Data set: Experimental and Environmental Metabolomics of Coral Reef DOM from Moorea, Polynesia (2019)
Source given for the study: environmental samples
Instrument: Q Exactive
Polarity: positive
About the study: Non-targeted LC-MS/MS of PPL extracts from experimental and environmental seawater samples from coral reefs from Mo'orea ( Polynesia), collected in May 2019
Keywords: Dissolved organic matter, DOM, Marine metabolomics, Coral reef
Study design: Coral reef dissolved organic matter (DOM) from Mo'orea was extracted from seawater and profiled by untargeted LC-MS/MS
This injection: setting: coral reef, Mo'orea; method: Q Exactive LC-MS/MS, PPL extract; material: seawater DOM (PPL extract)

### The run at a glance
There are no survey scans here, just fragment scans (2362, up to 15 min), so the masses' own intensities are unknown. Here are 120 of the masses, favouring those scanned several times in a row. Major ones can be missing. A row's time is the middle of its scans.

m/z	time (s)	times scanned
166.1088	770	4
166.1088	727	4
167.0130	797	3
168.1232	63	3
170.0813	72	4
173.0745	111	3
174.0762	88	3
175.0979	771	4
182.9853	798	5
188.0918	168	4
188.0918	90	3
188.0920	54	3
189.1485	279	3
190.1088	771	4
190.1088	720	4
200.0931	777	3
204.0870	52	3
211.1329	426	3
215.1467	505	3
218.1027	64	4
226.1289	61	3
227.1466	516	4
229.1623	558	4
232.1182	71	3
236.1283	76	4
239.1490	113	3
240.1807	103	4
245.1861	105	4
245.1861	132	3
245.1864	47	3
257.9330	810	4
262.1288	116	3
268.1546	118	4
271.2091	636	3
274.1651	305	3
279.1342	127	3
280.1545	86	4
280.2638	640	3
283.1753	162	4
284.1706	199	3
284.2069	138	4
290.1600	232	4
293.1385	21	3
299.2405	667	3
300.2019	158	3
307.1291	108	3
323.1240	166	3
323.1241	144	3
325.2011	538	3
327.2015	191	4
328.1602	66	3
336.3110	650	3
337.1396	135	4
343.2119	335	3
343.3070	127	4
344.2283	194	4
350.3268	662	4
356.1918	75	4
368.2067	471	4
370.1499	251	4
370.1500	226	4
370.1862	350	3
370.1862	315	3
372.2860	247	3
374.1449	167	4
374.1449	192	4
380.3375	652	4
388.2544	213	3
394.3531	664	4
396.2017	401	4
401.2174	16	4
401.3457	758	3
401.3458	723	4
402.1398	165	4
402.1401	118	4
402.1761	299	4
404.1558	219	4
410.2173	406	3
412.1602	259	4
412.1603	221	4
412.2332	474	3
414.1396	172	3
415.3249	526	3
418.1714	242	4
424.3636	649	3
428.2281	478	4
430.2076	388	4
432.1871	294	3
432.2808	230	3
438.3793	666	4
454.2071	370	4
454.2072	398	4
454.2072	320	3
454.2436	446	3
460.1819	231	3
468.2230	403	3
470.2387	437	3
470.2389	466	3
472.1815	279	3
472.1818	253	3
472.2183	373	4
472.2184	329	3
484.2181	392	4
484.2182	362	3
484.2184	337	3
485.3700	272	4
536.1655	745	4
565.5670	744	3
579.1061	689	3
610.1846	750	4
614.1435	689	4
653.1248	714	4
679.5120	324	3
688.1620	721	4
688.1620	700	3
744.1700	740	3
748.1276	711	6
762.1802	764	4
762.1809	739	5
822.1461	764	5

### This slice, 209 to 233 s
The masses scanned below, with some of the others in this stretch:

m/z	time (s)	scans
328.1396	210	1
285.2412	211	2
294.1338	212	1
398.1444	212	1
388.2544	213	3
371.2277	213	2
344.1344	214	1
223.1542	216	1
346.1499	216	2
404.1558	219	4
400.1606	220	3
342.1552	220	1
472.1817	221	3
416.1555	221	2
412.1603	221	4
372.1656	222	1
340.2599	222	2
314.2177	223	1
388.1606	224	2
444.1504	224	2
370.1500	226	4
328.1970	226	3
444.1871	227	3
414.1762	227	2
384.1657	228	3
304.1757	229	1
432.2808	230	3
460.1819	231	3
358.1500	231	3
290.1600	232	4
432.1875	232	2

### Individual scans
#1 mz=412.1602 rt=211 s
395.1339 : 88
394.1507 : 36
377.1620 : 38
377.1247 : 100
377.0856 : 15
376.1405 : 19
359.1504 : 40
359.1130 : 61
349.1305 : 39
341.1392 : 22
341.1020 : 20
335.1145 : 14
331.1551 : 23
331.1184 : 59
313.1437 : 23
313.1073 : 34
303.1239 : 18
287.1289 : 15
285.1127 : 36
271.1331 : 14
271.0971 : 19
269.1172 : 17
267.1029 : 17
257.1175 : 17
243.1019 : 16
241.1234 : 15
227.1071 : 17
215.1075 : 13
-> Composition C19H26NO9+; not identified further.
Peaks:
- 215.1075 = C14H15O2+
- 227.1071 = C15H15O2+
- 241.1234 = C16H17O2+
- 243.1019 = C15H15O3+
- 257.1175 = C16H17O3+
- 267.1029 = C17H15O3+
- 269.1172 = C17H17O3+
- 271.0971 = C16H15O4+
- 271.1331 = C17H19O3+
- 285.1127 = C17H17O4+
- 287.1289 = C17H19O4+
- 303.1239 = C17H19O5+
- 313.1073 = C18H17O5+
- 331.1184 = C18H19O6+
- 341.1020 = C19H17O6+
- 359.1130 = C19H19O7+
- 376.1405 = C19H22NO7+
- 377.1247 = C19H21O8+
- 394.1507 = C19H24NO8+
- 395.1339 = C19H23O9+

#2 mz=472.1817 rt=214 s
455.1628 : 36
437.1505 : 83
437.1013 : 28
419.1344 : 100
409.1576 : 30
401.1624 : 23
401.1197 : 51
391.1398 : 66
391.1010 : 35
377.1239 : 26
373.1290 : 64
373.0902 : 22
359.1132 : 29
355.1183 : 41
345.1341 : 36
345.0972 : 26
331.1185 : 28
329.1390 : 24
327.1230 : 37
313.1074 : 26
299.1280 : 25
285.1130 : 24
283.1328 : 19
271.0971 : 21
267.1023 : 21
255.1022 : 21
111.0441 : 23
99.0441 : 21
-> Composition C21H30NO11+; not identified further.
Peaks:
- 99.0441 = C5H7O2+
- 111.0441 = C6H7O2+
- 255.1022 = C16H15O3+
- 283.1328 = C18H19O3+
- 299.1280 = C18H19O4+
- 313.1074 = C18H17O5+
- 327.1230 = C19H19O5+
- 329.1390 = C19H21O5+
- 331.1185 = C18H19O6+
- 345.0972 = C18H17O7+
- 345.1341 = C19H21O6+
- 355.1183 = C20H19O6+
- 359.1132 = C19H19O7+
- 373.1290 = C20H21O7+
- 377.1239 = C19H21O8+
- 391.1010 = C19H19O9+
- 391.1398 = C20H23O8+
- 409.1576 = C16H27NO11+•
- 419.1344 = C21H23O9+

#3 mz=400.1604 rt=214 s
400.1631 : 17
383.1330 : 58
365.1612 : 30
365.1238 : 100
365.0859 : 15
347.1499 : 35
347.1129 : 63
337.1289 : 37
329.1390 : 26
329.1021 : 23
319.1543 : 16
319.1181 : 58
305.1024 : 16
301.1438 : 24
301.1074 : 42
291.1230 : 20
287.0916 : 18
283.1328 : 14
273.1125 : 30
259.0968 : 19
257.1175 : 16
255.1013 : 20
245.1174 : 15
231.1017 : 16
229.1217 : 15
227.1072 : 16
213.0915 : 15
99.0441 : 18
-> C18H26NO9+; most likely C18H22O9 as [M+NH4]+. No structure assigned.
Peaks:
- 99.0441 = C5H7O2+
- 213.0915 = C14H13O2+
- 227.1072 = C15H15O2+
- 229.1217 = C15H17O2+
- 231.1017 = C14H15O3+
- 245.1174 = C15H17O3+
- 255.1013 = C16H15O3+
- 257.1175 = C16H17O3+
- 259.0968 = C15H15O4+
- 273.1125 = C16H17O4+
- 287.0916 = C16H15O5+
- 291.1230 = C16H19O5+
- 301.1074 = C17H17O5+
- 305.1024 = C16H17O6+
- 319.1181 = C17H19O6+
- 329.1021 = C18H17O6+
- 337.1289 = C17H21O7+
- 347.1129 = C18H19O7+
- 365.1238 = C18H21O8+
- 383.1330 = C18H23O9+
- 400.1631 = C18H26NO9+ (precursor)

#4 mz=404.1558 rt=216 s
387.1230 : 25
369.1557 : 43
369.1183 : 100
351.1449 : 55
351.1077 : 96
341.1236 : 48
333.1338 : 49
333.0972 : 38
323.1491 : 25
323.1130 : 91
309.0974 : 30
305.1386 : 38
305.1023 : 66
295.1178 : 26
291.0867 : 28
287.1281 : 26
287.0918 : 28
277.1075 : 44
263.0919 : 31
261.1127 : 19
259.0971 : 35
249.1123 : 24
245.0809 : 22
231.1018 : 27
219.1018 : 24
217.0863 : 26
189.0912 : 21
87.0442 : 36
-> C17H26NO10+; most likely C17H22O10 as [M+NH4]+. No structure assigned.
Peaks:
- 87.0442 = C4H7O2+
- 189.0912 = C12H13O2+
- 217.0863 = C13H13O3+
- 219.1018 = C13H15O3+
- 231.1018 = C14H15O3+
- 245.0809 = C14H13O4+
- 249.1123 = C14H17O4+
- 259.0971 = C15H15O4+
- 261.1127 = C15H17O4+
- 263.0919 = C14H15O5+
- 277.1075 = C15H17O5+
- 287.0918 = C16H15O5+
- 291.0867 = C15H15O6+
- 295.1178 = C15H19O6+
- 305.1023 = C16H17O6+
- 309.0974 = C15H17O7+
- 323.1130 = C16H19O7+
- 333.0972 = C17H17O7+
- 341.1236 = C16H21O8+
- 351.1077 = C17H19O8+
- 369.1183 = C17H21O9+

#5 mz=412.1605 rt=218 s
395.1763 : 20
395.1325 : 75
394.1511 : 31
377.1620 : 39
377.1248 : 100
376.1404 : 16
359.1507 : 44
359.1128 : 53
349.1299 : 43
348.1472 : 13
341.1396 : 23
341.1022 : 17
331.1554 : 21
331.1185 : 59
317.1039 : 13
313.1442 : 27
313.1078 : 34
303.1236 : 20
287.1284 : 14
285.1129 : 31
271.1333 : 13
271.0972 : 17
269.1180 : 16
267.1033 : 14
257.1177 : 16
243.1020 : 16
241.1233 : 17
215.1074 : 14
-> Composition C19H26NO9+; not identified further.
Peaks:
- 215.1074 = C14H15O2+
- 241.1233 = C16H17O2+
- 243.1020 = C15H15O3+
- 257.1177 = C16H17O3+
- 269.1180 = C17H17O3+
- 271.0972 = C16H15O4+
- 271.1333 = C17H19O3+
- 285.1129 = C17H17O4+
- 287.1284 = C17H19O4+
- 303.1236 = C17H19O5+
- 313.1078 = C18H17O5+
- 331.1185 = C18H19O6+
- 341.1022 = C19H17O6+
- 349.1299 = C18H21O7+
- 359.1128 = C19H19O7+
- 376.1404 = C19H22NO7+
- 377.1248 = C19H21O8+
- 394.1511 = C19H24NO8+
- 395.1325 = C19H23O9+

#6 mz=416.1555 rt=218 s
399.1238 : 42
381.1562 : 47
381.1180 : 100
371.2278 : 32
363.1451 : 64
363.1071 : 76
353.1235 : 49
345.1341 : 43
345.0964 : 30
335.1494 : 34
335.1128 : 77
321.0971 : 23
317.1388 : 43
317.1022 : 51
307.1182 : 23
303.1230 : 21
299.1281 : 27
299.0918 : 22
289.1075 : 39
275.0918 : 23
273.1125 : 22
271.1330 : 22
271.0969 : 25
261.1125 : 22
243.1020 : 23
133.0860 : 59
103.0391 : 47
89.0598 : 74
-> C18H26NO10+; most likely C18H22O10 as [M+NH4]+. No structure assigned.
Peaks:
- 89.0598 = C4H9O2+
- 103.0391 = C4H7O3+
- 133.0860 = C6H13O3+
- 243.1020 = C15H15O3+
- 261.1125 = C15H17O4+
- 271.0969 = C16H15O4+
- 271.1330 = C17H19O3+
- 273.1125 = C16H17O4+
- 275.0918 = C15H15O5+
- 289.1075 = C16H17O5+
- 299.0918 = C17H15O5+
- 303.1230 = C17H19O5+
- 307.1182 = C16H19O6+
- 317.1022 = C17H17O6+
- 321.0971 = C16H17O7+
- 335.1128 = C17H19O7+
- 345.0964 = C18H17O7+
- 353.1235 = C17H21O8+
- 363.1071 = C18H19O8+
- 381.1180 = C18H21O9+

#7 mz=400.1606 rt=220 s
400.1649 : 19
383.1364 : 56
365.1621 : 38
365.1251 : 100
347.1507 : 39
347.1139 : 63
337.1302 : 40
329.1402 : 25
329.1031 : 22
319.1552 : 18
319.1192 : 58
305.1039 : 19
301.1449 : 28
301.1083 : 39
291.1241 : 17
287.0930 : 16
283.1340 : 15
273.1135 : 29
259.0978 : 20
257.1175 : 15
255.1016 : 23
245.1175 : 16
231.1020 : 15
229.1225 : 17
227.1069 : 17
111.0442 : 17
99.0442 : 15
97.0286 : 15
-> C18H26NO9+; most likely C18H22O9 as [M+NH4]+. No structure assigned.
Peaks:
- 97.0286 = C5H5O2+
- 99.0442 = C5H7O2+
- 111.0442 = C6H7O2+
- 227.1069 = C15H15O2+
- 229.1225 = C15H17O2+
- 231.1020 = C14H15O3+
- 245.1175 = C15H17O3+
- 255.1016 = C16H15O3+
- 257.1175 = C16H17O3+
- 259.0978 = C15H15O4+
- 273.1135 = C16H17O4+
- 287.0930 = C16H15O5+
- 291.1241 = C16H19O5+
- 301.1083 = C17H17O5+
- 319.1192 = C17H19O6+
- 329.1031 = C18H17O6+
- 347.1139 = C18H19O7+
- 365.1251 = C18H21O8+
- 400.1649 = C18H26NO9+ (precursor)

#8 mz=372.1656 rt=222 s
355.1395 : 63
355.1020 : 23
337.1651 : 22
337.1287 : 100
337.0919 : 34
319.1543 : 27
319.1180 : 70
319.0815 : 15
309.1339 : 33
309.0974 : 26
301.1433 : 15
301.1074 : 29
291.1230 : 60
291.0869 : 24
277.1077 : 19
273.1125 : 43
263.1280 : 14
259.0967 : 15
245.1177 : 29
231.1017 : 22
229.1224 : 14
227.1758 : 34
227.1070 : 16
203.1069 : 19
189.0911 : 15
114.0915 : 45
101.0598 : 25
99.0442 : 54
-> Composition C17H26NO8+; not identified further.
Peaks:
- 99.0442 = C5H7O2+
- 101.0598 = C5H9O2+
- 189.0911 = C12H13O2+
- 203.1069 = C13H15O2+
- 227.1070 = C15H15O2+
- 229.1224 = C15H17O2+
- 231.1017 = C14H15O3+
- 245.1177 = C15H17O3+
- 259.0967 = C15H15O4+
- 263.1280 = C15H19O4+
- 273.1125 = C16H17O4+
- 277.1077 = C15H17O5+
- 291.0869 = C15H15O6+
- 291.1230 = C16H19O5+
- 301.1074 = C17H17O5+
- 309.0974 = C15H17O7+
- 309.1339 = C16H21O6+
- 319.1180 = C17H19O6+
- 337.1287 = C17H21O7+
- 355.1395 = C17H23O8+

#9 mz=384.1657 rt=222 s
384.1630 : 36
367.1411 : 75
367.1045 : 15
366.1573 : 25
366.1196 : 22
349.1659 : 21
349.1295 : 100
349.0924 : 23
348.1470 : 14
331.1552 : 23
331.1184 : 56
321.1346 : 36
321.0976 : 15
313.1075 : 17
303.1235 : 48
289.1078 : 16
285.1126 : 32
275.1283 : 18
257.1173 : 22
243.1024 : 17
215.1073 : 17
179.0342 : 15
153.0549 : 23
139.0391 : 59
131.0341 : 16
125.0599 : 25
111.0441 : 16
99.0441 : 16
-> C18H26NO8+; most likely C18H22O8 as [M+NH4]+. No structure assigned.
Peaks:
- 99.0441 = C5H7O2+
- 111.0441 = C6H7O2+
- 125.0599 = C7H9O2+
- 131.0341 = C5H7O4+
- 139.0391 = C7H7O3+
- 153.0549 = C8H9O3+
- 179.0342 = C9H7O4+
- 215.1073 = C14H15O2+
- 243.1024 = C15H15O3+
- 257.1173 = C16H17O3+
- 275.1283 = C16H19O4+
- 285.1126 = C17H17O4+
- 289.1078 = C16H17O5+
- 303.1235 = C17H19O5+
- 313.1075 = C18H17O5+
- 321.0976 = C16H17O7+
- 321.1346 = C17H21O6+
- 331.1184 = C18H19O6+
- 349.1295 = C18H21O7+
- 384.1630 = C18H26NO8+ (precursor)

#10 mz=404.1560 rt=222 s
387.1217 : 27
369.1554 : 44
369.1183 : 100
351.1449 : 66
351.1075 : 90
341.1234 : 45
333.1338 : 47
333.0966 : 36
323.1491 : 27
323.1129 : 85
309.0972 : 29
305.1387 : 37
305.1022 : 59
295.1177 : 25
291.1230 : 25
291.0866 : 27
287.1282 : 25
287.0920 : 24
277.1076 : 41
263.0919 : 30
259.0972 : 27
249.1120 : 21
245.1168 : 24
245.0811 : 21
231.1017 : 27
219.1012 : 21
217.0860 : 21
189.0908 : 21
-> C17H26NO10+; most likely C17H22O10 as [M+NH4]+. No structure assigned.
Peaks:
- 189.0908 = C12H13O2+
- 217.0860 = C13H13O3+
- 219.1012 = C13H15O3+
- 231.1017 = C14H15O3+
- 245.0811 = C14H13O4+
- 245.1168 = C15H17O3+
- 249.1120 = C14H17O4+
- 259.0972 = C15H15O4+
- 263.0919 = C14H15O5+
- 277.1076 = C15H17O5+
- 287.0920 = C16H15O5+
- 291.0866 = C15H15O6+
- 291.1230 = C16H19O5+
- 295.1177 = C15H19O6+
- 305.1022 = C16H17O6+
- 309.0972 = C15H17O7+
- 323.1129 = C16H19O7+
- 333.0966 = C17H17O7+
- 341.1234 = C16H21O8+
- 351.1075 = C17H19O8+
- 369.1183 = C17H21O9+

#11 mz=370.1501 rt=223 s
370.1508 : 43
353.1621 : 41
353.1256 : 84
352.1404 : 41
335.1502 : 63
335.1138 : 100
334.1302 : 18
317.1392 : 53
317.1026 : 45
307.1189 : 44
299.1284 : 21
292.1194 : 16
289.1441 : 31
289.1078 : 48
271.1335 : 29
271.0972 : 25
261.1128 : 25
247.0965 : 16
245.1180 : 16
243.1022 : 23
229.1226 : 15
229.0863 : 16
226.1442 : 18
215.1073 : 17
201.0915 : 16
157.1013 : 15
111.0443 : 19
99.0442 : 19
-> Composition C17H24NO8+; not identified further.
Peaks:
- 99.0442 = C5H7O2+
- 111.0443 = C6H7O2+
- 157.1013 = C12H13+
- 201.0915 = C13H13O2+
- 215.1073 = C14H15O2+
- 226.1442 = C12H20NO3+
- 229.0863 = C14H13O3+
- 229.1226 = C15H17O2+
- 243.1022 = C15H15O3+
- 245.1180 = C15H17O3+
- 247.0965 = C14H15O4+
- 261.1128 = C15H17O4+
- 271.0972 = C16H15O4+
- 289.1078 = C16H17O5+
- 292.1194 = C15H18NO5+
- 307.1189 = C16H19O6+
- 317.1026 = C17H17O6+
- 334.1302 = C17H20NO6+
- 335.1138 = C17H19O7+
- 352.1404 = C17H22NO7+
- 370.1508 = C17H24NO8+ (precursor)

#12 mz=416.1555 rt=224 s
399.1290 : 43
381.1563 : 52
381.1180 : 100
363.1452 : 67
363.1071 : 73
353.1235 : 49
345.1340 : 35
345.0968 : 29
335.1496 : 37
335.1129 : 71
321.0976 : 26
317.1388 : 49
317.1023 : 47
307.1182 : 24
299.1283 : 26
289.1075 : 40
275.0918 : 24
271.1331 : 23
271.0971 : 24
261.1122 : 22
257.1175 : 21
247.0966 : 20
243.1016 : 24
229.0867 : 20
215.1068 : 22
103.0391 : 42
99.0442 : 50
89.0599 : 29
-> C18H26NO10+; most likely C18H22O10 as [M+NH4]+. No structure assigned.
Peaks:
- 89.0599 = C4H9O2+
- 99.0442 = C5H7O2+
- 103.0391 = C4H7O3+
- 215.1068 = C14H15O2+
- 243.1016 = C15H15O3+
- 247.0966 = C14H15O4+
- 257.1175 = C16H17O3+
- 261.1122 = C15H17O4+
- 271.0971 = C16H15O4+
- 271.1331 = C17H19O3+
- 275.0918 = C15H15O5+
- 289.1075 = C16H17O5+
- 307.1182 = C16H19O6+
- 317.1023 = C17H17O6+
- 321.0976 = C16H17O7+
- 335.1129 = C17H19O7+
- 345.0968 = C18H17O7+
- 353.1235 = C17H21O8+
- 363.1071 = C18H19O8+
- 381.1180 = C18H21O9+
- 399.1290 = C18H23O10+

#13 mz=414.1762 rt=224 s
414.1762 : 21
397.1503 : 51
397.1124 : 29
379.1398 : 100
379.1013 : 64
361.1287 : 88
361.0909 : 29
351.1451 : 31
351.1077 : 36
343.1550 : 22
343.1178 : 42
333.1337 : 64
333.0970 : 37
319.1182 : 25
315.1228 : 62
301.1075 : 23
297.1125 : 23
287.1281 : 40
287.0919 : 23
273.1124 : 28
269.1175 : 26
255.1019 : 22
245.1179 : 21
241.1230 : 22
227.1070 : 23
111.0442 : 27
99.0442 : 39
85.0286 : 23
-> C19H28NO9+; most likely C19H24O9 as [M+NH4]+. No structure assigned.
Peaks:
- 85.0286 = C4H5O2+
- 99.0442 = C5H7O2+
- 111.0442 = C6H7O2+
- 227.1070 = C15H15O2+
- 241.1230 = C16H17O2+
- 245.1179 = C15H17O3+
- 255.1019 = C16H15O3+
- 269.1175 = C17H17O3+
- 273.1124 = C16H17O4+
- 287.0919 = C16H15O5+
- 287.1281 = C17H19O4+
- 297.1125 = C18H17O4+
- 301.1075 = C17H17O5+
- 315.1228 = C18H19O5+
- 319.1182 = C17H19O6+
- 333.0970 = C17H17O7+
- 333.1337 = C18H21O6+
- 343.1178 = C19H19O6+
- 351.1077 = C17H19O8+
- 351.1451 = C18H23O7+
- 361.1287 = C19H21O7+
- 379.1398 = C19H23O8+
- 397.1503 = C19H25O9+
- 414.1762 = C19H28NO9+ (precursor)

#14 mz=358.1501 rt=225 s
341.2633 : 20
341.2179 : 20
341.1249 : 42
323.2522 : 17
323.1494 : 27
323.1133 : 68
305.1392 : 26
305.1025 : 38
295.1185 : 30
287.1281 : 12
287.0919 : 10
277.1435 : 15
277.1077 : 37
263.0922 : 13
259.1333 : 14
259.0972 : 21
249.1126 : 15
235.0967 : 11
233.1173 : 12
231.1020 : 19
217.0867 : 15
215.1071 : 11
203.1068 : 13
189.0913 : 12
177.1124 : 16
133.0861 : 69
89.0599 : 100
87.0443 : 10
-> Composition C16H24NO8+; not identified further.
Peaks:
- 87.0443 = C4H7O2+
- 89.0599 = C4H9O2+
- 133.0861 = C6H13O3+
- 177.1124 = C8H17O4+
- 189.0913 = C12H13O2+
- 203.1068 = C13H15O2+
- 215.1071 = C14H15O2+
- 217.0867 = C13H13O3+
- 231.1020 = C14H15O3+
- 233.1173 = C14H17O3+
- 235.0967 = C13H15O4+
- 249.1126 = C14H17O4+
- 259.0972 = C15H15O4+
- 263.0922 = C14H15O5+
- 277.1077 = C15H17O5+
- 287.0919 = C16H15O5+
- 295.1185 = C15H19O6+
- 305.1025 = C16H17O6+
- 323.1133 = C16H19O7+
- 341.1249 = C16H21O8+

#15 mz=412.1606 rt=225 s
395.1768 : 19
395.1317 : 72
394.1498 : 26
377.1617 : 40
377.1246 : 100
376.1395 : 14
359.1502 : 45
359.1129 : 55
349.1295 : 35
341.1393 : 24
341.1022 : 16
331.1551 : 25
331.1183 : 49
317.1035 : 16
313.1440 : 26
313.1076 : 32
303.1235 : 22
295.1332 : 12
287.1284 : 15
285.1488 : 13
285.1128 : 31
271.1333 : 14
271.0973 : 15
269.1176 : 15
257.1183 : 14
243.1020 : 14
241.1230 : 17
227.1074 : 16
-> Composition C19H26NO9+; not identified further.
Peaks:
- 227.1074 = C15H15O2+
- 241.1230 = C16H17O2+
- 243.1020 = C15H15O3+
- 257.1183 = C16H17O3+
- 269.1176 = C17H17O3+
- 271.0973 = C16H15O4+
- 271.1333 = C17H19O3+
- 285.1128 = C17H17O4+
- 285.1488 = C18H21O3+
- 287.1284 = C17H19O4+
- 303.1235 = C17H19O5+
- 313.1076 = C18H17O5+
- 317.1035 = C17H17O6+
- 331.1183 = C18H19O6+
- 341.1022 = C19H17O6+
- 349.1295 = C18H21O7+
- 359.1129 = C19H19O7+
- 376.1395 = C19H22NO7+
- 377.1246 = C19H21O8+
- 394.1498 = C19H24NO8+

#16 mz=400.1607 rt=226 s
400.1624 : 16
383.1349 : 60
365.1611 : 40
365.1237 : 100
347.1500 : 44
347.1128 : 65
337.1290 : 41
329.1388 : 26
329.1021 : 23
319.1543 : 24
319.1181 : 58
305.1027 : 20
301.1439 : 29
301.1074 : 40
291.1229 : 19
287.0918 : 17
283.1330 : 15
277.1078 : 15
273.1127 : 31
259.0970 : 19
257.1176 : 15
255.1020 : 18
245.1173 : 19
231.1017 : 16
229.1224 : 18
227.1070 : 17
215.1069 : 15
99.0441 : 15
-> C18H26NO9+; most likely C18H22O9 as [M+NH4]+. No structure assigned.
Peaks:
- 99.0441 = C5H7O2+
- 215.1069 = C14H15O2+
- 227.1070 = C15H15O2+
- 229.1224 = C15H17O2+
- 231.1017 = C14H15O3+
- 245.1173 = C15H17O3+
- 255.1020 = C16H15O3+
- 257.1176 = C16H17O3+
- 259.0970 = C15H15O4+
- 273.1127 = C16H17O4+
- 277.1078 = C15H17O5+
- 287.0918 = C16H15O5+
- 291.1229 = C16H19O5+
- 301.1074 = C17H17O5+
- 305.1027 = C16H17O6+
- 319.1181 = C17H19O6+
- 329.1021 = C18H17O6+
- 337.1290 = C17H21O7+
- 347.1128 = C18H19O7+
- 365.1237 = C18H21O8+
- 383.1349 = C18H23O9+
- 400.1624 = C18H26NO9+ (precursor)

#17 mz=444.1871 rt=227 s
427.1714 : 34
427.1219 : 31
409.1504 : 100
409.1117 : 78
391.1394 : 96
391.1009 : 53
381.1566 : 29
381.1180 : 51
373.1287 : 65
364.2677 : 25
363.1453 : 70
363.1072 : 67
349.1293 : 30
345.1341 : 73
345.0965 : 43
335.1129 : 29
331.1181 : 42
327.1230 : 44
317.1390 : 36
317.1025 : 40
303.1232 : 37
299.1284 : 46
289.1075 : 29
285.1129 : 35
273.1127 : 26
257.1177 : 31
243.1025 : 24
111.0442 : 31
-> C20H30NO10+; most likely C20H26O10 as [M+NH4]+. No structure assigned.
Peaks:
- 111.0442 = C6H7O2+
- 243.1025 = C15H15O3+
- 285.1129 = C17H17O4+
- 299.1284 = C18H19O4+
- 303.1232 = C17H19O5+
- 317.1025 = C17H17O6+
- 317.1390 = C18H21O5+
- 327.1230 = C19H19O5+
- 331.1181 = C18H19O6+
- 335.1129 = C17H19O7+
- 345.0965 = C18H17O7+
- 345.1341 = C19H21O6+
- 349.1293 = C18H21O7+
- 363.1072 = C18H19O8+
- 363.1453 = C19H23O7+
- 373.1287 = C20H21O7+
- 381.1180 = C18H21O9+
- 391.1394 = C20H23O8+
- 409.1504 = C20H25O9+

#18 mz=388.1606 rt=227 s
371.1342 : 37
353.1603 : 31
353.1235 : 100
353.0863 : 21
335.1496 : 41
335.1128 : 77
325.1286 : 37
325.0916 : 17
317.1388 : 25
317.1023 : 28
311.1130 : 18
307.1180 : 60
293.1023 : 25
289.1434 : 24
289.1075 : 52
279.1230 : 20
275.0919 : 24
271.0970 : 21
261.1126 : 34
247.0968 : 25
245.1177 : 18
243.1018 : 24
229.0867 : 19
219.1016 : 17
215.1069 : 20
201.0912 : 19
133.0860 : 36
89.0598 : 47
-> C17H26NO9+; most likely C17H22O9 as [M+NH4]+. No structure assigned.
Peaks:
- 89.0598 = C4H9O2+
- 133.0860 = C6H13O3+
- 201.0912 = C13H13O2+
- 215.1069 = C14H15O2+
- 219.1016 = C13H15O3+
- 229.0867 = C14H13O3+
- 243.1018 = C15H15O3+
- 245.1177 = C15H17O3+
- 247.0968 = C14H15O4+
- 261.1126 = C15H17O4+
- 271.0970 = C16H15O4+
- 275.0919 = C15H15O5+
- 279.1230 = C15H19O5+
- 289.1075 = C16H17O5+
- 293.1023 = C15H17O6+
- 307.1180 = C16H19O6+
- 311.1130 = C15H19O7+
- 317.1023 = C17H17O6+
- 325.0916 = C15H17O8+
- 325.1286 = C16H21O7+
- 335.1128 = C17H19O7+
- 353.1235 = C17H21O8+
- 371.1342 = C17H23O9+

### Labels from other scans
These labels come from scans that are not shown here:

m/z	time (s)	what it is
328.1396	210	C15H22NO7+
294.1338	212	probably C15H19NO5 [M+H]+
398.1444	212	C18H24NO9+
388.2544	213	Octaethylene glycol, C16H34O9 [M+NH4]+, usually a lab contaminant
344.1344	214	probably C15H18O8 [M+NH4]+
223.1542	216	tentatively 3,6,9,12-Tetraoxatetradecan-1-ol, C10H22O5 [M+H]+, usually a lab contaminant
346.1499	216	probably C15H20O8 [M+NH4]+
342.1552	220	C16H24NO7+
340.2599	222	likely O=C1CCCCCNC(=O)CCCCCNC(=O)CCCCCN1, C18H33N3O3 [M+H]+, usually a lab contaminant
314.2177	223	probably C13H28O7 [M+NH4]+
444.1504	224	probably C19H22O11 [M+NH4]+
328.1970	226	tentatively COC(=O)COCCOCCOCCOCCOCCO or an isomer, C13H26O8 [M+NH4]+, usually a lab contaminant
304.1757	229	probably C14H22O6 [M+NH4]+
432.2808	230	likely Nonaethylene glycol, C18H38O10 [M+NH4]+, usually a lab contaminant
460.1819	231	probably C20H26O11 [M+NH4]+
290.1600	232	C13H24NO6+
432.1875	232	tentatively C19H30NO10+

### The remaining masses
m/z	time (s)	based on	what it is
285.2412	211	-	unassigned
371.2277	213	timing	probably [M+H]+ of the molecule that gives 388.2544 (Octaethylene glycol), usually a lab contaminant
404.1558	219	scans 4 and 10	probably C17H22O10 [M+NH4]+
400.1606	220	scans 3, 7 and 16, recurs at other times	probably C18H22O9 [M+NH4]+ (perhaps background, or a peak's tail)
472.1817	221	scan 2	C21H30NO11+
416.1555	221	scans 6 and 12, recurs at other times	probably C18H22O10 [M+NH4]+ (perhaps background, or a peak's tail)
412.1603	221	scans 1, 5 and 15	C19H26NO9+
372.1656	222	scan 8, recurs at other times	C17H26NO8+ (perhaps background, or a peak's tail)
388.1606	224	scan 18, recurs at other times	probably C17H22O9 [M+NH4]+ (perhaps background, or a peak's tail)
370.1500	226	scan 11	C17H24NO8+
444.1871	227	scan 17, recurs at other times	probably C20H26O10 [M+NH4]+ (perhaps background, or a peak's tail)
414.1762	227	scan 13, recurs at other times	probably C19H24O9 [M+NH4]+ (perhaps background, or a peak's tail)
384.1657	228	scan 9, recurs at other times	probably C18H22O8 [M+NH4]+ (perhaps background, or a peak's tail)
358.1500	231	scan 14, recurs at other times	C16H24NO8+ (perhaps background, or a peak's tail)

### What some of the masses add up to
- At 213 s, 2 masses probably come from one molecule, Octaethylene glycol (C16H34O9), usually a lab contaminant: 388.2544 [M+NH4]+ and 371.2277 [M+H]+.